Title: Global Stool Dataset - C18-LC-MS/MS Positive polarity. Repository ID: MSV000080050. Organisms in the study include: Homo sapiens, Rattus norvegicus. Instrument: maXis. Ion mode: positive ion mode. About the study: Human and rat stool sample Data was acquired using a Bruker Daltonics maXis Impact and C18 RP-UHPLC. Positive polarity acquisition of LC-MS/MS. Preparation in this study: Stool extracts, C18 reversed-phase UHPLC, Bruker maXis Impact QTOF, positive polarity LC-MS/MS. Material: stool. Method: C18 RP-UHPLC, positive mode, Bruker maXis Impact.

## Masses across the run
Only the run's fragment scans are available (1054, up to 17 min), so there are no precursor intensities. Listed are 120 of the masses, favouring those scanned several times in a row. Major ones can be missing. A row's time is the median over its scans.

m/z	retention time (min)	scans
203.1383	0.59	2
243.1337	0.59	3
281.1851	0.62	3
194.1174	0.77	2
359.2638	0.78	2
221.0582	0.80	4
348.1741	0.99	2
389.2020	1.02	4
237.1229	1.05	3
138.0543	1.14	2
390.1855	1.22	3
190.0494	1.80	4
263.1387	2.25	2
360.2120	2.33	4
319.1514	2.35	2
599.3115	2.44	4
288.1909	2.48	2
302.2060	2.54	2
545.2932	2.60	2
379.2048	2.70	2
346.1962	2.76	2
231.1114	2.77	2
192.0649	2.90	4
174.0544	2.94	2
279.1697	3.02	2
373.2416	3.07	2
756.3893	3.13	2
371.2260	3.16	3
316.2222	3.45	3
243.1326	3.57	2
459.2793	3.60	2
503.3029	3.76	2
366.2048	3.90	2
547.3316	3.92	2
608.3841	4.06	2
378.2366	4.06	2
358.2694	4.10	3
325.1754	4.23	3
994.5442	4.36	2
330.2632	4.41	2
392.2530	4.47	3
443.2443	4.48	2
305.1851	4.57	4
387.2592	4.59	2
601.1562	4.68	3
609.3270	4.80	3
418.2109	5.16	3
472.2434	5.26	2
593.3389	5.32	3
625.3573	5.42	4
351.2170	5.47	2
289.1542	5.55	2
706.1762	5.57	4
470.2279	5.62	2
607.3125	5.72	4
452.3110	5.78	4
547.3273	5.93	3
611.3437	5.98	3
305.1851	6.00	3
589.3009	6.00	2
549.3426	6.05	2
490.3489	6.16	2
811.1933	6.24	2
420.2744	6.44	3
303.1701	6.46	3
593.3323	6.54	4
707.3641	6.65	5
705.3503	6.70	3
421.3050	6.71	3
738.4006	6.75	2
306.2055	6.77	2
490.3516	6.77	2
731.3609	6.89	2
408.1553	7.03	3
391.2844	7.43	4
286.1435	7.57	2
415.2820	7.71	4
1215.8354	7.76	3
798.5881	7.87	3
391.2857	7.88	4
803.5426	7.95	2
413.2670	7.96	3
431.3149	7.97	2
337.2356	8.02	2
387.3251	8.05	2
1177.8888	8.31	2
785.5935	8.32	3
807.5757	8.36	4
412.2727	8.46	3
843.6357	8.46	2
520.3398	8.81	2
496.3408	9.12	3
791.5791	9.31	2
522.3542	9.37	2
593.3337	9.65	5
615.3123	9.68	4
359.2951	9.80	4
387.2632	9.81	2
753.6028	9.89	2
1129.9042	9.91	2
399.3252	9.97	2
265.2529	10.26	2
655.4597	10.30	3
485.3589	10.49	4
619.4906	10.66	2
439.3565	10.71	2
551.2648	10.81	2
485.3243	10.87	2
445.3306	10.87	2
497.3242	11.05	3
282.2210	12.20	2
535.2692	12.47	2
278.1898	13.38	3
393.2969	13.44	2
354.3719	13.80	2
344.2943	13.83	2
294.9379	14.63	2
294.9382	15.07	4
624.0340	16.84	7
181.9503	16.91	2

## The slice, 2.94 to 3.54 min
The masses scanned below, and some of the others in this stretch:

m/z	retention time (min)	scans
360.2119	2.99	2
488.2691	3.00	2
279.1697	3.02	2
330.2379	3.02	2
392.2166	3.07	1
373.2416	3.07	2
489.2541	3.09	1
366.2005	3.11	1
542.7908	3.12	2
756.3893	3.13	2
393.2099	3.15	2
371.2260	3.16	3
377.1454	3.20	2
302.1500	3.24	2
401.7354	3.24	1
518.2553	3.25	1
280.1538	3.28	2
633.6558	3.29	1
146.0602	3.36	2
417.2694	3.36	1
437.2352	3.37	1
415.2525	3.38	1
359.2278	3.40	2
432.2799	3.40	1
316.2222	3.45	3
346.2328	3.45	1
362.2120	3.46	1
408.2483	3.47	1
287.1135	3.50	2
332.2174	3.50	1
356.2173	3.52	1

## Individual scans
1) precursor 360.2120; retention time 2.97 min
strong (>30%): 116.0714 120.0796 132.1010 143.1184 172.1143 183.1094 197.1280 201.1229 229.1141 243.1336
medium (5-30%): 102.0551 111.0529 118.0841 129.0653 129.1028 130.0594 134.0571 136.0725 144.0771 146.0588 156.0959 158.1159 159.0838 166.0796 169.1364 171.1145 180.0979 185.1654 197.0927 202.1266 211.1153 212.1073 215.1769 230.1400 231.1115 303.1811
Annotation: Tentative composition C16H30N3O6+. Confidence 0.81.
Possible structures for C16H29N3O6 [M+H]+ (probability): 0.09 Val-Glu-Ile, CCC(C)C(NC(=O)C(CCC(=O)O)NC(=O)C(N)C(C)C)C(=O)O; 0.06 Val-Glu-Leu, CC(C)CC(NC(=O)C(CCC(=O)O)NC(=O)C(N)C(C)C)C(=O)O; 0.03 CCCC(N)C(=O)NC(CCC(=O)O)C(=O)NC(C(=O)O)C(C)CC (in silico); 0.03 CC(C)CC(NC(=O)C(N)CCC(=O)NC(C(=O)O)C(C)C)C(=O)O (in silico); 0.79 none of these
Assigned peaks: m/z 102.0551 C4H8NO2+; m/z 120.0796 C8H10N+; m/z 129.0653 C5H9N2O2+; m/z 132.1010 C6H14NO2+; m/z 143.1184 C7H15N2O+; m/z 144.0771 C5H10N3O2+; m/z 146.0588 C9H8NO+; m/z 180.0979 C5H14N3O4+; m/z 197.1280 C10H17N2O2+; m/z 201.1229 C9H17N2O3+; m/z 212.1073 C14H14NO+; m/z 230.1400 C14H18N2O+•; m/z 231.1115 C13H15N2O2+; m/z 243.1336 C11H19N2O4+

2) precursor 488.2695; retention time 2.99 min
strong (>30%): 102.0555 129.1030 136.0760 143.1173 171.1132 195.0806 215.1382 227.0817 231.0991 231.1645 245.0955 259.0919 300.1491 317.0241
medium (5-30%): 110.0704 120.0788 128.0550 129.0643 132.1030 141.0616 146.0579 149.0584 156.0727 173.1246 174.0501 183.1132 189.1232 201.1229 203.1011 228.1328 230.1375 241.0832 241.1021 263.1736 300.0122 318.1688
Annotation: Ion C21H38N5O8+, likely [M+H]+ of C21H37N5O8; structure open. A better scan would help confirm this. Confidence 0.87.
Assigned peaks: m/z 102.0555 C4H8NO2+; m/z 110.0704 C5H8N3+; m/z 136.0760 C8H10NO+; m/z 143.1173 C7H15N2O+; m/z 146.0579 C7H6N4+•; m/z 149.0584 C9H9O2+; m/z 171.1132 C8H15N2O2+; m/z 174.0501 C5H8N3O4+; m/z 183.1132 C9H15N2O2+; m/z 189.1232 C8H17N2O3+; m/z 195.0806 C14H11O+; m/z 201.1229 C9H17N2O3+; m/z 203.1011 C8H15N2O4+; m/z 215.1382 C10H19N2O3+; m/z 227.0817 C13H11N2O2+; m/z 228.1328 C10H18N3O3+; m/z 230.1375 C11H20NO4+; m/z 231.0991 C12H13N3O2+•; m/z 241.0832 C13H11N3O2+•; m/z 241.1021 C7H17N2O7+; m/z 245.0955 C18H13O+; m/z 259.0919 C10H15N2O6+; m/z 263.1736 C15H23N2O2+; m/z 300.1491 C8H22N5O7+; m/z 318.1688 C18H24NO4+

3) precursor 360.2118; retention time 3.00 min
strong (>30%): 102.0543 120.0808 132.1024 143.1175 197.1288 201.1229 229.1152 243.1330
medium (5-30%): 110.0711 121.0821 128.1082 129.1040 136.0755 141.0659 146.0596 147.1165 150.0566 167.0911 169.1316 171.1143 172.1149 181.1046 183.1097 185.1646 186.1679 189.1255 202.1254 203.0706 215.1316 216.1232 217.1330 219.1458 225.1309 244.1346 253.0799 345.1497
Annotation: Tentative composition C16H30N3O6+. Confidence 0.87.
Possible structures for C16H29N3O6 [M+H]+ (probability): 0.06 Val-Glu-Ile, CCC(C)C(NC(=O)C(CCC(=O)O)NC(=O)C(N)C(C)C)C(=O)O; 0.04 Ile-Glu-Val, CCC(C)C(N)C(=O)NC(CCC(=O)O)C(=O)NC(C(=O)O)C(C)C; 0.90 none of these
Assigned peaks: m/z 102.0543 C4H8NO2+; m/z 110.0711 C5H8N3+; m/z 120.0808 C8H10N+; m/z 132.1024 C6H14NO2+; m/z 136.0755 C8H10NO+; m/z 141.0659 C6H9N2O2+; m/z 143.1175 C7H15N2O+; m/z 146.0596 C9H8NO+; m/z 147.1165 C11H15+; m/z 167.0911 C6H15O5+; m/z 185.1646 C10H21N2O+; m/z 189.1255 C11H15N3+•; m/z 197.1288 C10H17N2O2+; m/z 201.1229 C9H17N2O3+; m/z 216.1232 C10H18NO4+; m/z 217.1330 C13H17N2O+; m/z 243.1330 C11H19N2O4+

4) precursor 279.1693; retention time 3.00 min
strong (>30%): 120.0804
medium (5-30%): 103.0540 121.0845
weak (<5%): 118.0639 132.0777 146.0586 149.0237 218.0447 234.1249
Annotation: Tentatively 2-[[(2S)-2-amino-3-phenylpropanoyl]amino]hexanoic acid, CCCCC(NC(=O)C(N)Cc1ccccc1)C(=O)O or a related isomer (C15H22N2O3, [M+H]+). Confidence 0.52. Class: Carboxylic acids and derivatives.
Assigned peaks: m/z 103.0540 C8H7+; m/z 120.0804 C8H10N+

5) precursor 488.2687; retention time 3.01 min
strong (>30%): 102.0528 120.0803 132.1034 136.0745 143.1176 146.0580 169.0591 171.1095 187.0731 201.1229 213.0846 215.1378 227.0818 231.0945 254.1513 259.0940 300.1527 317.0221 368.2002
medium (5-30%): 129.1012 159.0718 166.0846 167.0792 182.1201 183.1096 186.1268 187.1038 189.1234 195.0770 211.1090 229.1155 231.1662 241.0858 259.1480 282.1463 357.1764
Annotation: Ion C21H38N5O8+, likely [M+H]+ of C21H37N5O8; structure open. A better scan would help confirm this. Confidence 0.84.
Assigned peaks: m/z 120.0803 C8H10N+; m/z 129.1012 C6H13N2O+; m/z 136.0745 C8H10NO+; m/z 143.1176 C7H15N2O+; m/z 146.0580 C7H6N4+•; m/z 166.0846 C7H10N4O+•; m/z 169.0591 C5H7N5O2+•; m/z 186.1268 C13H16N+; m/z 187.0731 C10H9N3O+•; m/z 189.1234 C8H17N2O3+; m/z 201.1229 C9H17N2O3+; m/z 211.1090 C13H13N3+•; m/z 215.1378 C10H19N2O3+; m/z 227.0818 C13H11N2O2+; m/z 229.1155 C8H15N5O3+•; m/z 231.0945 C7H13N5O4+•; m/z 241.0858 C15H13O3+; m/z 259.0940 C13H13N3O3+•; m/z 282.1463 C18H20NO2+; m/z 300.1527 C13H22N3O5+; m/z 357.1764 C15H25N4O6+; m/z 368.2002 C14H30N3O8+

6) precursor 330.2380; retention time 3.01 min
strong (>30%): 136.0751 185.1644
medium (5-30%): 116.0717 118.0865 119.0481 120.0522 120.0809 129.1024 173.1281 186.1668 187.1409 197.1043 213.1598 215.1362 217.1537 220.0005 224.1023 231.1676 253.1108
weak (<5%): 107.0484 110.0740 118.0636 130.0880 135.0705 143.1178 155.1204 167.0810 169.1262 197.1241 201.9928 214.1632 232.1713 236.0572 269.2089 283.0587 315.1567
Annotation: Tentative composition C16H32N3O4+. Confidence 0.54.
Possible structures for C16H31N3O4 [M+H]+ (probability): 0.15 Leu-Val-Val, CC(C)CC(N)C(=O)NC(C(=O)NC(C(=O)O)C(C)C)C(C)C; 0.08 Ile-Val-Val, CCC(C)C(N)C(=O)NC(C(=O)NC(C(=O)O)C(C)C)C(C)C; 0.05 Val-Ile-Val, CCC(C)C(NC(=O)C(N)C(C)C)C(=O)NC(C(=O)O)C(C)C; 0.04 Val-Val-Ile, CCC(C)C(NC(=O)C(NC(=O)C(N)C(C)C)C(C)C)C(=O)O; 0.68 none of these
Assigned peaks: m/z 107.0484 C7H7O+; m/z 118.0865 C5H12NO2+; m/z 119.0481 C8H7O+; m/z 120.0809 C8H10N+; m/z 129.1024 C6H13N2O+; m/z 136.0751 C8H10NO+; m/z 143.1178 C7H15N2O+; m/z 167.0810 C8H11N2O2+; m/z 173.1281 C8H17N2O2+; m/z 185.1644 C10H21N2O+; m/z 213.1598 C11H21N2O2+; m/z 217.1537 C10H21N2O3+

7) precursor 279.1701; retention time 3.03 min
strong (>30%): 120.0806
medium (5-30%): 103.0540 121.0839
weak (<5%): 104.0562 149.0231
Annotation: Tentatively 2-[[(2S)-2-amino-3-phenylpropanoyl]amino]hexanoic acid, CCCCC(NC(=O)C(N)Cc1ccccc1)C(=O)O or a related isomer (C15H22N2O3, [M+H]+). Confidence 0.52.
Assigned peaks: m/z 103.0540 C8H7+; m/z 120.0806 C8H10N+

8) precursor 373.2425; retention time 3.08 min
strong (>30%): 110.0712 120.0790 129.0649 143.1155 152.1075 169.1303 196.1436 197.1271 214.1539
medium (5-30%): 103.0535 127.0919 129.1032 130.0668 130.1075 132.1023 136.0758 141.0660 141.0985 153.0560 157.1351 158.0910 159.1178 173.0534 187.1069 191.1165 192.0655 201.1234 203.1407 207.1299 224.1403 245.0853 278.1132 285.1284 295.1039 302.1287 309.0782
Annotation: Ion C17H33N4O5+, likely [M+H]+ of C17H32N4O5; structure open. A better scan would help confirm this. Confidence 0.80.
Assigned peaks: m/z 103.0535 C8H7+; m/z 110.0712 C5H8N3+; m/z 129.0649 C5H9N2O2+; m/z 132.1023 C6H14NO2+; m/z 136.0758 C8H10NO+; m/z 141.0660 C6H9N2O2+; m/z 153.0560 C11H7N+•; m/z 158.0910 C6H12N3O2+; m/z 187.1069 C8H15N2O3+; m/z 191.1165 C11H15N2O+; m/z 192.0655 C10H10NO3+; m/z 196.1436 C10H18N3O+; m/z 197.1271 C10H17N2O2+; m/z 201.1234 C9H17N2O3+; m/z 203.1407 C12H17N3+•; m/z 214.1539 C10H20N3O2+; m/z 224.1403 C13H20O3+•

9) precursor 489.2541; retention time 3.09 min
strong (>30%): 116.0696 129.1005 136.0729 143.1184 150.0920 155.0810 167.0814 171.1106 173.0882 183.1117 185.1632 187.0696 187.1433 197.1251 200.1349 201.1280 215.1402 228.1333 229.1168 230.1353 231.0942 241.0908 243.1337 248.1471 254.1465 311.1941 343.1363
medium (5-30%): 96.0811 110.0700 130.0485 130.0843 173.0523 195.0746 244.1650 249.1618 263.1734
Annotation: Low-mass fragments fit 116.0696 C5H10NO2+, 96.0811 C6H10N+. No confident formula. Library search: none.

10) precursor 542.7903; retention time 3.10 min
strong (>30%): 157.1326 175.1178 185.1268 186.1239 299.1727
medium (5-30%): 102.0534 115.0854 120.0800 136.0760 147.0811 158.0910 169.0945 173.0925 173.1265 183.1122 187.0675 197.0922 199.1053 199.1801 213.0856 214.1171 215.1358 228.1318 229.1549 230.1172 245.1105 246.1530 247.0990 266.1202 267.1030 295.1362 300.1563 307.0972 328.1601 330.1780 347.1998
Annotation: Low-mass fragments fit 158.0910 C6H12N3O2+, 136.0760 C8H10NO+, 120.0800 C8H10N+, 115.0854 C5H11N2O+. Often a marker: 136.0760 (tyrosine immonium), 120.0800 (phenylalanine immonium); isomers are possible. No confident formula. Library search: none.

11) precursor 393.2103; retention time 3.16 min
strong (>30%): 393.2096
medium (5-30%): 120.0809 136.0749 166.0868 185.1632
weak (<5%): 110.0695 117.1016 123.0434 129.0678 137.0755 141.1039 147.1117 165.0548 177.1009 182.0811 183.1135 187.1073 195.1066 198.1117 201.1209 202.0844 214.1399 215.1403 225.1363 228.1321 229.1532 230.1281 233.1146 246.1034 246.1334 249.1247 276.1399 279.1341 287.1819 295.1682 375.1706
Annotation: Tentative composition C19H29N4O5+. A better scan would help confirm this. Confidence 0.71.
Assigned peaks: m/z 117.1016 C5H13N2O+; m/z 120.0809 C8H10N+; m/z 123.0434 C7H7O2+; m/z 136.0749 C8H10NO+; m/z 147.1117 C6H15N2O2+; m/z 165.0548 C9H9O3+; m/z 177.1009 C10H13N2O+; m/z 182.0811 C9H12NO3+; m/z 185.1632 C10H21N2O+; m/z 187.1073 C8H15N2O3+; m/z 198.1117 C10H16NO3+; m/z 202.0844 C10H10N4O+•; m/z 215.1403 C13H17N3+•; m/z 225.1363 C12H19NO3+•; m/z 229.1532 C11H21N2O3+; m/z 230.1281 C13H16N3O+; m/z 233.1146 C12H15N3O2+•; m/z 246.1334 C11H20NO5+; m/z 249.1247 C16H15N3+•; m/z 279.1341 C14H19N2O4+; m/z 295.1682 C18H21N3O+•; m/z 393.2096 C19H29N4O5+ precursor

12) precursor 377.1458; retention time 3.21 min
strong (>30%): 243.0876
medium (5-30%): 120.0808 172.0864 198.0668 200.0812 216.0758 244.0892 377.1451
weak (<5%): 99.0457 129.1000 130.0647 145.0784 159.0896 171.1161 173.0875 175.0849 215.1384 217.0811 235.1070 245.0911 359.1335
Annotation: [M+H]+ of C17H20N4O6. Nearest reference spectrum Riboflavin, Cc1cc2nc3c(=O)[nH]c(=O)nc-3n(CC(O)C(O)C(O)CO)c2cc1C; the fit is partial, so an isomer is as likely.
Assigned peaks: m/z 172.0864 C10H10N3+; m/z 200.0812 C11H10N3O+; m/z 243.0876 C12H11N4O2+; m/z 359.1335 C17H19N4O5+ loss of H2O; m/z 377.1451 C17H21N4O6+ precursor

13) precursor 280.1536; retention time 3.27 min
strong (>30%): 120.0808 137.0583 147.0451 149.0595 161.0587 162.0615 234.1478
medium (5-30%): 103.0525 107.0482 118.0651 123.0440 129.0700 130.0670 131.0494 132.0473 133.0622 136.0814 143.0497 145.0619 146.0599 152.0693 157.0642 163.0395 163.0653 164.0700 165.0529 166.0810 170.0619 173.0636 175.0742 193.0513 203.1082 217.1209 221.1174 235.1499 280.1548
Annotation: Tentative composition C15H22NO4+. A better scan would help confirm this. Confidence 0.81.
Assigned peaks: m/z 107.0482 C7H7O+; m/z 118.0651 C8H8N+; m/z 120.0808 C8H10N+; m/z 123.0440 C7H7O2+; m/z 129.0700 C10H9+; m/z 131.0494 C9H7O+; m/z 137.0583 C8H9O2+; m/z 146.0599 C9H8NO+; m/z 149.0595 C9H9O2+; m/z 152.0693 C8H10NO2+; m/z 161.0587 C10H9O2+; m/z 164.0700 C9H10NO2+; m/z 175.0742 C11H11O2+; m/z 217.1209 C14H17O2+ loss of CH5NO2; m/z 221.1174 C13H17O3+ loss of C2H5NO; m/z 234.1478 C14H20NO2+ loss of CH2O2; m/z 280.1548 C15H22NO4+ precursor

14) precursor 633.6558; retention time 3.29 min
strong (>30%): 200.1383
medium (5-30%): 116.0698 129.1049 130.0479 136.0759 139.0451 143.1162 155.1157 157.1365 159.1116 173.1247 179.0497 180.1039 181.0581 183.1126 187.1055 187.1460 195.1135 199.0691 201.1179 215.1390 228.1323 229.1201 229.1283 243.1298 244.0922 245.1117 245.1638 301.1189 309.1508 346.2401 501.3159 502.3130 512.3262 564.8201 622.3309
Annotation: Low-mass fragments fit 136.0759 C8H10NO+, 116.0698 C5H10NO2+. Often a marker: 136.0759 (tyrosine immonium); isomers are possible. No confident formula. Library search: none.

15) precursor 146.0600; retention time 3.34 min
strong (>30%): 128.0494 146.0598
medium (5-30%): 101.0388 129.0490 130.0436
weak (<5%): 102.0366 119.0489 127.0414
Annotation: Ion formula C9H8NO+; adduct and structure open. Confidence 1.00.
Assigned peaks: m/z 101.0388 C8H5+ loss of CH3NO; m/z 128.0494 C9H6N+ loss of H2O; m/z 146.0598 C9H8NO+ precursor

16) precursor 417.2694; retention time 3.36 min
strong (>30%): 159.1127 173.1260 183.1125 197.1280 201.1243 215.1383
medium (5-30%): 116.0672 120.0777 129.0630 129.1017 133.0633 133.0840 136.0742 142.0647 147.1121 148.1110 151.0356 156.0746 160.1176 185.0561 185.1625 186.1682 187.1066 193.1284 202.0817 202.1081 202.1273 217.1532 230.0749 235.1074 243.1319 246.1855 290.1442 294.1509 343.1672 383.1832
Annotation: Low-mass fragments fit 148.1110 C10H14N+, 147.1121 C6H15N2O2+, 142.0647 C10H8N+. No confident formula. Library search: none.

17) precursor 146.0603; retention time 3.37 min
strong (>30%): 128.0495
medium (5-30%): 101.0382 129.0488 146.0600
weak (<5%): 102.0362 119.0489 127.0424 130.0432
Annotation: Ion formula C9H8NO+; adduct and structure open. Confidence 1.00. Class: Isoquinolines and derivatives.
Assigned peaks: m/z 101.0382 C8H5+ loss of CH3NO; m/z 128.0495 C9H6N+ loss of H2O; m/z 146.0600 C9H8NO+ precursor

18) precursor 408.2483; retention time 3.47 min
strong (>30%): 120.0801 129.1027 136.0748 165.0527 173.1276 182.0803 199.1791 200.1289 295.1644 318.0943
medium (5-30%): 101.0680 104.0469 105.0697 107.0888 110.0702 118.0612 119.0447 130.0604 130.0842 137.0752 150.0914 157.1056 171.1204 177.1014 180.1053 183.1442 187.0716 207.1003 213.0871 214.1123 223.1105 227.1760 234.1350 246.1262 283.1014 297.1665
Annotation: Low-mass fragments fit 150.0914 C9H12NO+, 129.1027 C6H13N2O+, 120.0801 C8H10N+, 110.0702 C5H8N3+, 105.0697 C8H9+. Often a marker: 120.0801 (phenylalanine immonium), 110.0702 (histidine immonium); isomers are possible. Formula candidates: C21H34N3O5+, score 0.29. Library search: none.

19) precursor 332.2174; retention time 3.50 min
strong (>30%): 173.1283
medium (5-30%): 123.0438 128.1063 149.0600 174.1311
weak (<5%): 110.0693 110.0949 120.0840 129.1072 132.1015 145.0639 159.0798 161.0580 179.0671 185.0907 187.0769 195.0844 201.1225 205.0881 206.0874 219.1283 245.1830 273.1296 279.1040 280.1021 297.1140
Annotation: Ion C15H30N3O5+, likely [M+H]+ of C15H29N3O5; structure open. Confidence 0.94. Class: Carboxylic acids and derivatives.
Assigned peaks: m/z 123.0438 C7H7O2+; m/z 128.1063 C7H14NO+; m/z 132.1015 C6H14NO2+; m/z 149.0600 C9H9O2+; m/z 173.1283 C8H17N2O2+; m/z 201.1225 C9H17N2O3+

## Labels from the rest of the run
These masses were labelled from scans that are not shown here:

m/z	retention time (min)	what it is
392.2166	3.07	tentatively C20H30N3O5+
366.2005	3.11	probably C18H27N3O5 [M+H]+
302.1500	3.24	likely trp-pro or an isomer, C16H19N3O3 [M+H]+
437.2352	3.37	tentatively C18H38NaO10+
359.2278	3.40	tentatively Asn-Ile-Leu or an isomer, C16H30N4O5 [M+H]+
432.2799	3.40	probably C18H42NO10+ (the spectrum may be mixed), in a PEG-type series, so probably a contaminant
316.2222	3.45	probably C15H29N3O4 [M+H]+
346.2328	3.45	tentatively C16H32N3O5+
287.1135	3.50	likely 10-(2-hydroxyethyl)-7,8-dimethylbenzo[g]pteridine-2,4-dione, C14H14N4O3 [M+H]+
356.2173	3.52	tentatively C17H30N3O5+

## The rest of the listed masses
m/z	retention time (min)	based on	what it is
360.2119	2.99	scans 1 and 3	tentatively C16H30N3O6+
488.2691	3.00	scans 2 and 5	probably C21H37N5O8 [M+H]+
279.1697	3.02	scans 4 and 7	tentatively 2-[[(2S)-2-amino-3-phenylpropanoyl]amino]hexanoic acid or an isomer, C15H22N2O3 [M+H]+
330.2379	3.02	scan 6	tentatively C16H32N3O4+
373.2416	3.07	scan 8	probably C17H32N4O5 [M+H]+
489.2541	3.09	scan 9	unknown
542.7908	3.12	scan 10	unknown
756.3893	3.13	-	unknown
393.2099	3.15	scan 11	tentatively C19H29N4O5+
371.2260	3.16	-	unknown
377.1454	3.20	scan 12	tentatively Riboflavin or an isomer, C17H20N4O6 [M+H]+
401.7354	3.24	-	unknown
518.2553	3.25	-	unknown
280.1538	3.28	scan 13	tentatively C15H22NO4+
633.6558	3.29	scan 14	unknown
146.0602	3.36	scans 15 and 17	C9H8NO+
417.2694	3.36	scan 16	unknown
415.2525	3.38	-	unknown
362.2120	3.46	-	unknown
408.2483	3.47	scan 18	unknown
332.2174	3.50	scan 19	probably C15H29N3O5 [M+H]+